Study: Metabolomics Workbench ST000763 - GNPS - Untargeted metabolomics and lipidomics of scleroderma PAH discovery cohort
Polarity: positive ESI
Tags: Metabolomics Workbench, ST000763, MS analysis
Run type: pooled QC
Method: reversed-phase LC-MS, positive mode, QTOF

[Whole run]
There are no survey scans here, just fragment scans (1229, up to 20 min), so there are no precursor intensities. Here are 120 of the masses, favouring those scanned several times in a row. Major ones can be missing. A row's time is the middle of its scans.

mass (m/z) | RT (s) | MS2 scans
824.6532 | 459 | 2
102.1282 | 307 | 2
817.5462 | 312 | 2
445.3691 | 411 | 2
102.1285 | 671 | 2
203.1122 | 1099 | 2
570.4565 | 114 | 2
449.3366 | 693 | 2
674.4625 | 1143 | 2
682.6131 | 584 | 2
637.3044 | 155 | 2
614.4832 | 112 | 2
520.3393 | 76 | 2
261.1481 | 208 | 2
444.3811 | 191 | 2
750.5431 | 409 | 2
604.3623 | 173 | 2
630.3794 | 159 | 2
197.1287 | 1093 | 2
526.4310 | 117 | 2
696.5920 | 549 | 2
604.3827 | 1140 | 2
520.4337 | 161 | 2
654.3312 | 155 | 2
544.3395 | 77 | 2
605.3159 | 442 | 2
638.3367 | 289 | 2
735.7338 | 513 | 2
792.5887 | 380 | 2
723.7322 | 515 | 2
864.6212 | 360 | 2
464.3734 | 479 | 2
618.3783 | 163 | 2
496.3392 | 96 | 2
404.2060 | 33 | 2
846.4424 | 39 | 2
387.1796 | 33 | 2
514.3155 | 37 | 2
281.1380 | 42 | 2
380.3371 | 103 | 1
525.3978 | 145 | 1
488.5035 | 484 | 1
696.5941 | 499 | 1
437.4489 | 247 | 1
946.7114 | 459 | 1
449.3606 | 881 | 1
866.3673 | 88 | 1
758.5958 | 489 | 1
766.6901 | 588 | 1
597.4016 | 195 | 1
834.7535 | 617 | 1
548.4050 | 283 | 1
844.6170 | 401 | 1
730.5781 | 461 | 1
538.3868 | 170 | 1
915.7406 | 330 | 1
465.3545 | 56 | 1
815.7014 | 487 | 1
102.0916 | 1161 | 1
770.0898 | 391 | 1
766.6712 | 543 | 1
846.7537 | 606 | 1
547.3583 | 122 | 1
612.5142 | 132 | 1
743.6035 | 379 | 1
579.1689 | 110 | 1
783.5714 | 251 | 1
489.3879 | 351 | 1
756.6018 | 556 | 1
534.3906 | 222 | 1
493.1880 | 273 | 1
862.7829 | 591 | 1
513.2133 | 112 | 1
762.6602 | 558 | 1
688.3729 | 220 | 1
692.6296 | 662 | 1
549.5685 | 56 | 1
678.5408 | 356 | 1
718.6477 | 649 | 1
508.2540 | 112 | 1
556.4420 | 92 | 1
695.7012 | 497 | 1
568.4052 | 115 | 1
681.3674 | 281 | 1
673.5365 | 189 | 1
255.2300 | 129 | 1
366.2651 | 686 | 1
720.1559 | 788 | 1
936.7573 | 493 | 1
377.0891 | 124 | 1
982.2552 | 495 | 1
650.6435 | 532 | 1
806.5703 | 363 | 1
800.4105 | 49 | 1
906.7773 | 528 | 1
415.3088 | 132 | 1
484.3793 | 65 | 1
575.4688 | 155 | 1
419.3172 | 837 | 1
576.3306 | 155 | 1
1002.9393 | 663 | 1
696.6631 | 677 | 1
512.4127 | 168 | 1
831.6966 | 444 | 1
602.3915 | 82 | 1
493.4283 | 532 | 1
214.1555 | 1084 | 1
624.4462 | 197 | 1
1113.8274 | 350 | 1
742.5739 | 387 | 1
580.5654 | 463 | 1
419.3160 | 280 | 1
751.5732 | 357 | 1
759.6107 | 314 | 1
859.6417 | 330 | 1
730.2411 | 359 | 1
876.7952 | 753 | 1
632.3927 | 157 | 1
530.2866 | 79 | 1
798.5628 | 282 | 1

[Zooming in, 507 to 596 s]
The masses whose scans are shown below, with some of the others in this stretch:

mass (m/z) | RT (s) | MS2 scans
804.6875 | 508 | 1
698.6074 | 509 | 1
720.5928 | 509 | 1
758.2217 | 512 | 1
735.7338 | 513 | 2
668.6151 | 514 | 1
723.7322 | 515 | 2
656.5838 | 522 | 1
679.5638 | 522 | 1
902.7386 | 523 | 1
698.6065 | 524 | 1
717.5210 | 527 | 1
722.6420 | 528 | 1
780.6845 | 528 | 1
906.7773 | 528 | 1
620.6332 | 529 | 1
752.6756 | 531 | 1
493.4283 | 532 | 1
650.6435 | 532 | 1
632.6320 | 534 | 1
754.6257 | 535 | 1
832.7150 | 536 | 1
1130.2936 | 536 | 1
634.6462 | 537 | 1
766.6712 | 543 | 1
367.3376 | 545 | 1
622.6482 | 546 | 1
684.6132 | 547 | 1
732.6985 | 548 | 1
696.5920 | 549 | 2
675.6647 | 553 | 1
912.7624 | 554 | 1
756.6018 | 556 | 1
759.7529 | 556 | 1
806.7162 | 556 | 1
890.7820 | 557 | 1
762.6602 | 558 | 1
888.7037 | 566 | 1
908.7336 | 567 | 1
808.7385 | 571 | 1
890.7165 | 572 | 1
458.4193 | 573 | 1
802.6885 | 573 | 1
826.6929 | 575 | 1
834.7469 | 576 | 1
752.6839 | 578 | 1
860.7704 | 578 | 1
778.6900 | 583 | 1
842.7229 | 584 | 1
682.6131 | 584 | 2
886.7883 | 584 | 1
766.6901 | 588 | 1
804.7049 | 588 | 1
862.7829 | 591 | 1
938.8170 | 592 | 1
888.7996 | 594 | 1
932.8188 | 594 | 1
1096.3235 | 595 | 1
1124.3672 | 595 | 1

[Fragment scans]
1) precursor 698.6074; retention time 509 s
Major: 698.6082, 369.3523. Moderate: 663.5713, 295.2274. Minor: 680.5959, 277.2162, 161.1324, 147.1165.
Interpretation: C45H80NO4+; most likely C45H76O4 as [M+NH4]+. No structure assigned. Class: Steroids and steroid derivatives.
Fragment ions: 698.6082: C45H80NO4+ (precursor); 663.5713: C45H75O3+ loss of H2O + NH3; 369.3523: C27H45+; 295.2274: C18H31O3+

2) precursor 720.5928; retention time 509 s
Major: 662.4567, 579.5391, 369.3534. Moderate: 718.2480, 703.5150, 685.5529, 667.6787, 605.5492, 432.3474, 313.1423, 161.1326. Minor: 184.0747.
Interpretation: Composition C45H79NNaO4+; not identified further. Another ion of the same compound would help confirm this.
Fragment ions: 369.3534: C27H45+; 184.0747: C10H11NNaO+; 161.1326: C12H17+

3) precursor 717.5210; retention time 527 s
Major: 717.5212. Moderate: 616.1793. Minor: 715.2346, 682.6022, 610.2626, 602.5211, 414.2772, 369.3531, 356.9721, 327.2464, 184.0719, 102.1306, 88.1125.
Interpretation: Best ion formula, uncertain: C45H74KO4+. Another ion of the same compound would help confirm this.

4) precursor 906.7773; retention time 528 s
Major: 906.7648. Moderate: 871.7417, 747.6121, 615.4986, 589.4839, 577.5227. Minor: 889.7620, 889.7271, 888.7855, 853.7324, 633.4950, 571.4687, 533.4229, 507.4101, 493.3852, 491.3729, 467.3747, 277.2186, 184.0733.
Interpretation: Best ion formula, uncertain: C55H104NO8+.
Fragment ions: 871.7417: C55H99O7+ loss of H2O + NH3; 853.7324: C55H97O6+ loss of 2 H2O + NH3; 747.6121: C46H83O7+; 589.4839: C37H65O5+; 577.5227: C37H69O4+; 533.4229: C33H57O5+; 493.3852: C37H49+; 491.3729: C30H51O5+; 467.3747: C28H51O5+

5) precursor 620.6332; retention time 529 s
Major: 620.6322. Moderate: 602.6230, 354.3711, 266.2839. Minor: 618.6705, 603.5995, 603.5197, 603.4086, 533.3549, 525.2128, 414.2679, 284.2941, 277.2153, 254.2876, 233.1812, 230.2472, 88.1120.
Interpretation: Composition C41H82NO2+; not identified further. Class: Sphingolipids.
Candidates for C41H81NO2 [M+H]+, with the chance of each: CCCCCCCCCCCCCC=CC(O)C(C)NC(=O)CCCCCCCCCCCCCCCCCCCCCC (in silico), p=0.21; something else, p=0.79
Fragment ions: 620.6322: C41H82NO2+ (precursor); 602.6230: C41H80NO+ loss of H2O; 284.2941: C18H38NO+; 266.2839: C18H36N+; 230.2472: C14H32NO+

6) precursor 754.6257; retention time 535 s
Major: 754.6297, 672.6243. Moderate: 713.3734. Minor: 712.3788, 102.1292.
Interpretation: Ranked ion formulas (unconfirmed): C48H85NO3P+, score 0.10. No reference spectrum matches.

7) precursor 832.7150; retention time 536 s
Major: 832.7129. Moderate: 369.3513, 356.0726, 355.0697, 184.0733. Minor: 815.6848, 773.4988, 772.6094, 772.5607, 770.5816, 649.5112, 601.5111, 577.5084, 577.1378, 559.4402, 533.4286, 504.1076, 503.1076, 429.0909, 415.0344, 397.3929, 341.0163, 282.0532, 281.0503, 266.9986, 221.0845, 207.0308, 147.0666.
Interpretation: Lipid: PC O-40:0 (C48H98NO7P, [M+H]+).
Fragment ions: 832.7129: C48H99NO7P+ (precursor); 369.3513: C27H45+; 184.0733: C5H15NO4P+

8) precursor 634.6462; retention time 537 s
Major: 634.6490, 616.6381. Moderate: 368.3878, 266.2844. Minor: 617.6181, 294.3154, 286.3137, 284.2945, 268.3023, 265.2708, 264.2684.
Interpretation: Composition C42H84NO2+; not identified further.
Fragment ions: 634.6490: C42H84NO2+ (precursor); 616.6381: C42H82NO+ loss of H2O; 368.3878: C24H50NO+; 284.2945: C18H38NO+; 266.2844: C18H36N+

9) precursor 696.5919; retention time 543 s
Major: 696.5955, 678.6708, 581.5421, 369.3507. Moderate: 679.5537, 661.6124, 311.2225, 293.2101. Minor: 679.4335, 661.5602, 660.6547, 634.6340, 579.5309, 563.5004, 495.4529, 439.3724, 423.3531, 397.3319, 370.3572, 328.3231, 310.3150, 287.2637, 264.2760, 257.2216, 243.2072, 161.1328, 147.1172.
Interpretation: Composition C45H78NO4+; not identified further. Class: Steroids and steroid derivatives.
Fragment ions: 696.5955: C45H78NO4+ (precursor); 369.3507: C27H45+; 311.2225: C18H31O4+; 293.2101: C18H29O3+

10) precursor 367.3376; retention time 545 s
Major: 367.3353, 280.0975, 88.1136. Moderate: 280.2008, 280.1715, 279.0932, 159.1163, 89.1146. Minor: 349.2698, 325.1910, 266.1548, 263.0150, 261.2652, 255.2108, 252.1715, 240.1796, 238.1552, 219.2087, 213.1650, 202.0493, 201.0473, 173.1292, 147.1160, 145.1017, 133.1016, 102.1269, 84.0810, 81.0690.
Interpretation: Small ions: 159.1163 C12H15+, 145.1017 C11H13+, 133.1016 C10H13+, 84.0810 C5H10N+. No formula scored well. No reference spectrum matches.

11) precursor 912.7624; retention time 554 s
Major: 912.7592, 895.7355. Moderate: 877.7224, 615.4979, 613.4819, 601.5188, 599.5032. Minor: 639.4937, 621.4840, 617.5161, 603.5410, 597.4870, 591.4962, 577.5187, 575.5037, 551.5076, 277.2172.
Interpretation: Tentative: TG 54:6;O (C57H98O7, [M+NH4]+). Sum composition; the individual chains are not resolved.
Fragment ions: 912.7592: C57H102NO7+ (precursor); 895.7355: C57H99O7+ loss of NH3; 615.4979: C39H67O5+; 613.4819: C39H65O5+; 601.5188: C39H69O4+; 599.5032: C39H67O4+; 277.2172: C18H29O2+

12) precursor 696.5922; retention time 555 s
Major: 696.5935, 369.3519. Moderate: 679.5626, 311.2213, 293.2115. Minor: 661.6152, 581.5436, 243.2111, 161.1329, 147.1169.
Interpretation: C45H78NO4+; most likely C45H74O4 as [M+NH4]+. No structure assigned.
Fragment ions: 696.5935: C45H78NO4+ (precursor); 369.3519: C27H45+; 311.2213: C18H31O4+; 293.2115: C18H29O3+

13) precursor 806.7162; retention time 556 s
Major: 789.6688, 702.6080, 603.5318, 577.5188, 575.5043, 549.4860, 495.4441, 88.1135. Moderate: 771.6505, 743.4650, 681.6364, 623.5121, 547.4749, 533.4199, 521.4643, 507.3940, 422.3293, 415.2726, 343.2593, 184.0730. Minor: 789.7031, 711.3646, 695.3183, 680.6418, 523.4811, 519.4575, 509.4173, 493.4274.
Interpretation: C50H96NO6+; most likely C50H92O6 as [M+NH4]+. No structure assigned. Class: Glycerolipids.
Fragment ions: 577.5188: C37H69O4+; 575.5043: C37H67O4+; 549.4860: C35H65O4+; 547.4749: C35H63O4+; 495.4441: C31H59O4+; 493.4274: C31H57O4+; 422.3293: C25H44NO4+

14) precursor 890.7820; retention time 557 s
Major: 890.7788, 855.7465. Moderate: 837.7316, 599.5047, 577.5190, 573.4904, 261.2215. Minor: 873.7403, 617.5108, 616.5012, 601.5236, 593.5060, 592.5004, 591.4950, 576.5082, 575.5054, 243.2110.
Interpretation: C55H104NO7+; most likely C55H100O7 as [M+NH4]+. No structure assigned. Class: Glycerolipids.
Fragment ions: 890.7788: C55H104NO7+ (precursor); 855.7465: C55H99O6+ loss of H2O + NH3; 837.7316: C55H97O5+ loss of 2 H2O + NH3; 577.5190: C37H69O4+; 575.5054: C37H67O4+; 573.4904: C37H65O4+; 261.2215: C18H29O+

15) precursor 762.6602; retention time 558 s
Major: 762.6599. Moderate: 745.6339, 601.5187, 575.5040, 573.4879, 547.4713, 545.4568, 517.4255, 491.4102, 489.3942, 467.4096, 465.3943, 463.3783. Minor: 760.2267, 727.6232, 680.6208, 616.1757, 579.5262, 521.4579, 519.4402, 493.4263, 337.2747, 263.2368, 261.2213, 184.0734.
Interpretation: Lipid: TG 44:3 (C47H84O6, [M+NH4]+).
Fragment ions: 762.6599: C47H88NO6+ (precursor); 745.6339: C47H85O6+ loss of NH3; 727.6232: C47H83O5+ loss of H2O + NH3; 680.6208: C42H82NO5+ loss of C5H6O; 601.5187: C39H69O4+; 575.5040: C37H67O4+; 573.4879: C37H65O4+; 547.4713: C35H63O4+; 545.4568: C35H61O4+; 519.4402: C33H59O4+; 517.4255: C33H57O4+; 493.4263: C31H57O4+; 491.4102: C31H55O4+; 489.3942: C31H53O4+; 467.4096: C29H55O4+; 465.3943: C29H53O4+; 463.3783: C29H51O4+; 263.2368: C18H31O+; 261.2213: C18H29O+

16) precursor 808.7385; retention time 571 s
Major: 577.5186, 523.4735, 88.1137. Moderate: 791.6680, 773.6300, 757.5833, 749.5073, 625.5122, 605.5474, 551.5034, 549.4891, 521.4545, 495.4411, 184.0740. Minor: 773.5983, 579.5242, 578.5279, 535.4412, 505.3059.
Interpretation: Composition C50H98NO6+; not identified further. Class: Glycerolipids.
Fragment ions: 577.5186: C37H69O4+; 551.5034: C35H67O4+; 549.4891: C35H65O4+; 523.4735: C33H63O4+; 521.4545: C33H61O4+; 495.4411: C31H59O4+

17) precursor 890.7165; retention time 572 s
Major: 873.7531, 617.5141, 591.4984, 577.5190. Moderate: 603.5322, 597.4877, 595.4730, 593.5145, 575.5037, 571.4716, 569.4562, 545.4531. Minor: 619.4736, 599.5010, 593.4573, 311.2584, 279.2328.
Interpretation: Best ion formula, uncertain: C57H96NO6+.
Fragment ions: 619.4736: C41H63O4+; 617.5141: C39H69O5+; 597.4877: C39H65O4+; 595.4730: C39H63O4+; 593.5145: C37H69O5+; 593.4573: C39H61O4+; 591.4984: C37H67O5+; 577.5190: C37H69O4+; 575.5037: C37H67O4+; 571.4716: C37H63O4+; 569.4562: C37H61O4+

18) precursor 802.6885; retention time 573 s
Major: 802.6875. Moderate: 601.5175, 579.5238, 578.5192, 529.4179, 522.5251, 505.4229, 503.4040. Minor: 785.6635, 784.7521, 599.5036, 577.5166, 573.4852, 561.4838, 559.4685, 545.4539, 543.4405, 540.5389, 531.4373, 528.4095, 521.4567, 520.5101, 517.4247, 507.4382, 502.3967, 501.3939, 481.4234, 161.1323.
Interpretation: Formula only (level 4): ion C50H92NO6+; adduct uncertain.
Fragment ions: 802.6875: C50H92NO6+ (precursor); 785.6635: C50H89O6+ loss of NH3; 601.5175: C39H69O4+; 599.5036: C39H67O4+; 543.4405: C35H59O4+; 540.5389: C34H70NO3+; 522.5251: C34H68NO2+; 521.4567: C33H61O4+; 520.5101: C34H66NO2+; 517.4247: C33H57O4+; 501.3939: C32H53O4+; 481.4234: C30H57O4+; 161.1323: C12H17+

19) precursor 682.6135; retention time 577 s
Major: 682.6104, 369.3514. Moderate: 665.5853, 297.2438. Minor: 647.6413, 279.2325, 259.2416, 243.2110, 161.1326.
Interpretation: Lipid CE 18:2;O (C45H76O3, [M+NH4]+); chains and positions are not fixed.
Fragment ions: 682.6104: C45H80NO3+ (precursor); 665.5853: C45H77O3+ loss of NH3; 369.3514: C27H45+; 297.2438: C18H33O3+

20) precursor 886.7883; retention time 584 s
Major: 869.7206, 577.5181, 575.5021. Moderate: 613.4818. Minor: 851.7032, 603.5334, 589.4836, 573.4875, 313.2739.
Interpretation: C56H104NO6+; most likely C56H100O6 as [M+NH4]+. No structure assigned. Class: Glycerolipids.
Fragment ions: 577.5181: C37H69O4+; 575.5021: C37H67O4+

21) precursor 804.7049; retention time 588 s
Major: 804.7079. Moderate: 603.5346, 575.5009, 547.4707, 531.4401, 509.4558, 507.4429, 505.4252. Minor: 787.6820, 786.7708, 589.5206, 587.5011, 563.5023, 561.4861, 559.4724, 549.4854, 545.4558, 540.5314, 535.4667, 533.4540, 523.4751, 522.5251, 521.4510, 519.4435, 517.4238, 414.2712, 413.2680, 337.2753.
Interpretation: Level 3: TG 47:3 | C50H90O6 | [M+NH4]+. Sum composition; the individual chains are not resolved.
Fragment ions: 804.7079: C50H94NO6+ (precursor); 787.6820: C50H91O6+ loss of NH3; 603.5346: C39H71O4+; 589.5206: C38H69O4+; 563.5023: C36H67O4+; 561.4861: C36H65O4+; 559.4724: C36H63O4+; 547.4707: C35H63O4+; 545.4558: C35H61O4+; 531.4401: C34H59O4+; 523.4751: C33H63O4+; 522.5251: C34H68NO2+; 519.4435: C33H59O4+; 517.4238: C33H57O4+; 509.4558: C32H61O4+; 507.4429: C32H59O4+; 505.4252: C32H57O4+; 413.2680: C26H37O4+; 337.2753: C21H37O3+

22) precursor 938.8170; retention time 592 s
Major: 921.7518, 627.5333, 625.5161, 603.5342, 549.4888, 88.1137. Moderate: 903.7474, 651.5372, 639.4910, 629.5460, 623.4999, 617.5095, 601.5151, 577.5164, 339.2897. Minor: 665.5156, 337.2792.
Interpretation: Level 4: C60H108NO6+.
Fragment ions: 651.5372: C43H71O4+; 627.5333: C41H71O4+; 603.5342: C39H71O4+; 549.4888: C35H65O4+; 339.2897: C21H39O3+

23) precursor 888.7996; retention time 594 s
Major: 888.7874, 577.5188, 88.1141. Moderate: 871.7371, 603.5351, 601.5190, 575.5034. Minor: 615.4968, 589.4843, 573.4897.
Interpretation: Composition C56H106NO6+; not identified further.
Fragment ions: 603.5351: C39H71O4+; 601.5190: C39H69O4+; 589.4843: C37H65O5+; 577.5188: C37H69O4+; 575.5034: C37H67O4+

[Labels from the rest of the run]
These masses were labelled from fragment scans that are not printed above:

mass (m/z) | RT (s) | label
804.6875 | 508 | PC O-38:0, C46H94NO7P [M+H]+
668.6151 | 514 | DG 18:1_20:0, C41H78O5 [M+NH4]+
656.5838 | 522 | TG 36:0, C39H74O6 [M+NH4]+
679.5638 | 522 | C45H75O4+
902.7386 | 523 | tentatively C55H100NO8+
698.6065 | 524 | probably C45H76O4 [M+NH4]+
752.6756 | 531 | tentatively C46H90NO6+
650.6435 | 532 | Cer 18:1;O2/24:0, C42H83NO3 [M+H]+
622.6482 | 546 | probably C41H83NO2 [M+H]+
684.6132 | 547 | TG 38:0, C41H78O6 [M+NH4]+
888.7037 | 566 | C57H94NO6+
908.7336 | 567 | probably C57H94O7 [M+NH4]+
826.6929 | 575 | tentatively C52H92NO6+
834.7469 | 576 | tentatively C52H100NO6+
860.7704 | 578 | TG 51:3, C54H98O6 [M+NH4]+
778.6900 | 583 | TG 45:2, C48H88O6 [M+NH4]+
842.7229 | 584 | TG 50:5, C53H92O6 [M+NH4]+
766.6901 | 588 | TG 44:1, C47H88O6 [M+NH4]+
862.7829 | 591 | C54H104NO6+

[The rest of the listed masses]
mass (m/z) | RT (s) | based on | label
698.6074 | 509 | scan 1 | probably C45H76O4 [M+NH4]+
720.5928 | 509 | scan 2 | probably C45H79NNaO4+
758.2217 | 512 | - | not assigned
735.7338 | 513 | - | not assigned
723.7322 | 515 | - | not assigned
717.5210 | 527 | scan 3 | tentatively C45H74KO4+
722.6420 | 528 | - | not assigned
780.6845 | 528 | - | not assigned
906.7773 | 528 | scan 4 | tentatively C55H104NO8+
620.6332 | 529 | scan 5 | C41H82NO2+
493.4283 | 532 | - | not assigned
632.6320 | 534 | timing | probably [M+H-H2O]+ of the molecule that gives 650.6435 (Cer 18:1;O2/24:0)
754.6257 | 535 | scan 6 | not assigned
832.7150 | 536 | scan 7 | PC O-40:0, C48H98NO7P [M+H]+
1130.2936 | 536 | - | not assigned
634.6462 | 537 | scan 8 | C42H84NO2+
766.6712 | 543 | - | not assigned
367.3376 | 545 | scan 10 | not assigned
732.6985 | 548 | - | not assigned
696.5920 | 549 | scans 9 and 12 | probably C45H74O4 [M+NH4]+
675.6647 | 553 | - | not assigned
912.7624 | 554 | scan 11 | tentatively TG 54:6;O or an isomer, C57H98O7 [M+NH4]+
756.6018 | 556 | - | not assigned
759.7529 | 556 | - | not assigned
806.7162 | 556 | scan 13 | probably C50H92O6 [M+NH4]+
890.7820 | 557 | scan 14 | probably C55H100O7 [M+NH4]+
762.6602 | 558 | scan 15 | TG 44:3, C47H84O6 [M+NH4]+
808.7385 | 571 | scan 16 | C50H98NO6+
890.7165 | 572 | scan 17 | tentatively C57H96NO6+
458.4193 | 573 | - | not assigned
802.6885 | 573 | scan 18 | C50H92NO6+
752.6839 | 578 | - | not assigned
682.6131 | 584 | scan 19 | CE 18:2;O, C45H76O3 [M+NH4]+
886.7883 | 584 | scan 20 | probably C56H100O6 [M+NH4]+
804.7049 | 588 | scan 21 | TG 47:3, C50H90O6 [M+NH4]+
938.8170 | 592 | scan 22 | C60H108NO6+
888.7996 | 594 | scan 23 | C56H106NO6+
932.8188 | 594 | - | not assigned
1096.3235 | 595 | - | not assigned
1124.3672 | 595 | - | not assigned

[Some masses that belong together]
- At 532 s, 2 masses probably come from one molecule, Cer 18:1;O2/24:0 (C42H83NO3): 650.6435 [M+H]+ and 632.6320 [M+H-H2O]+.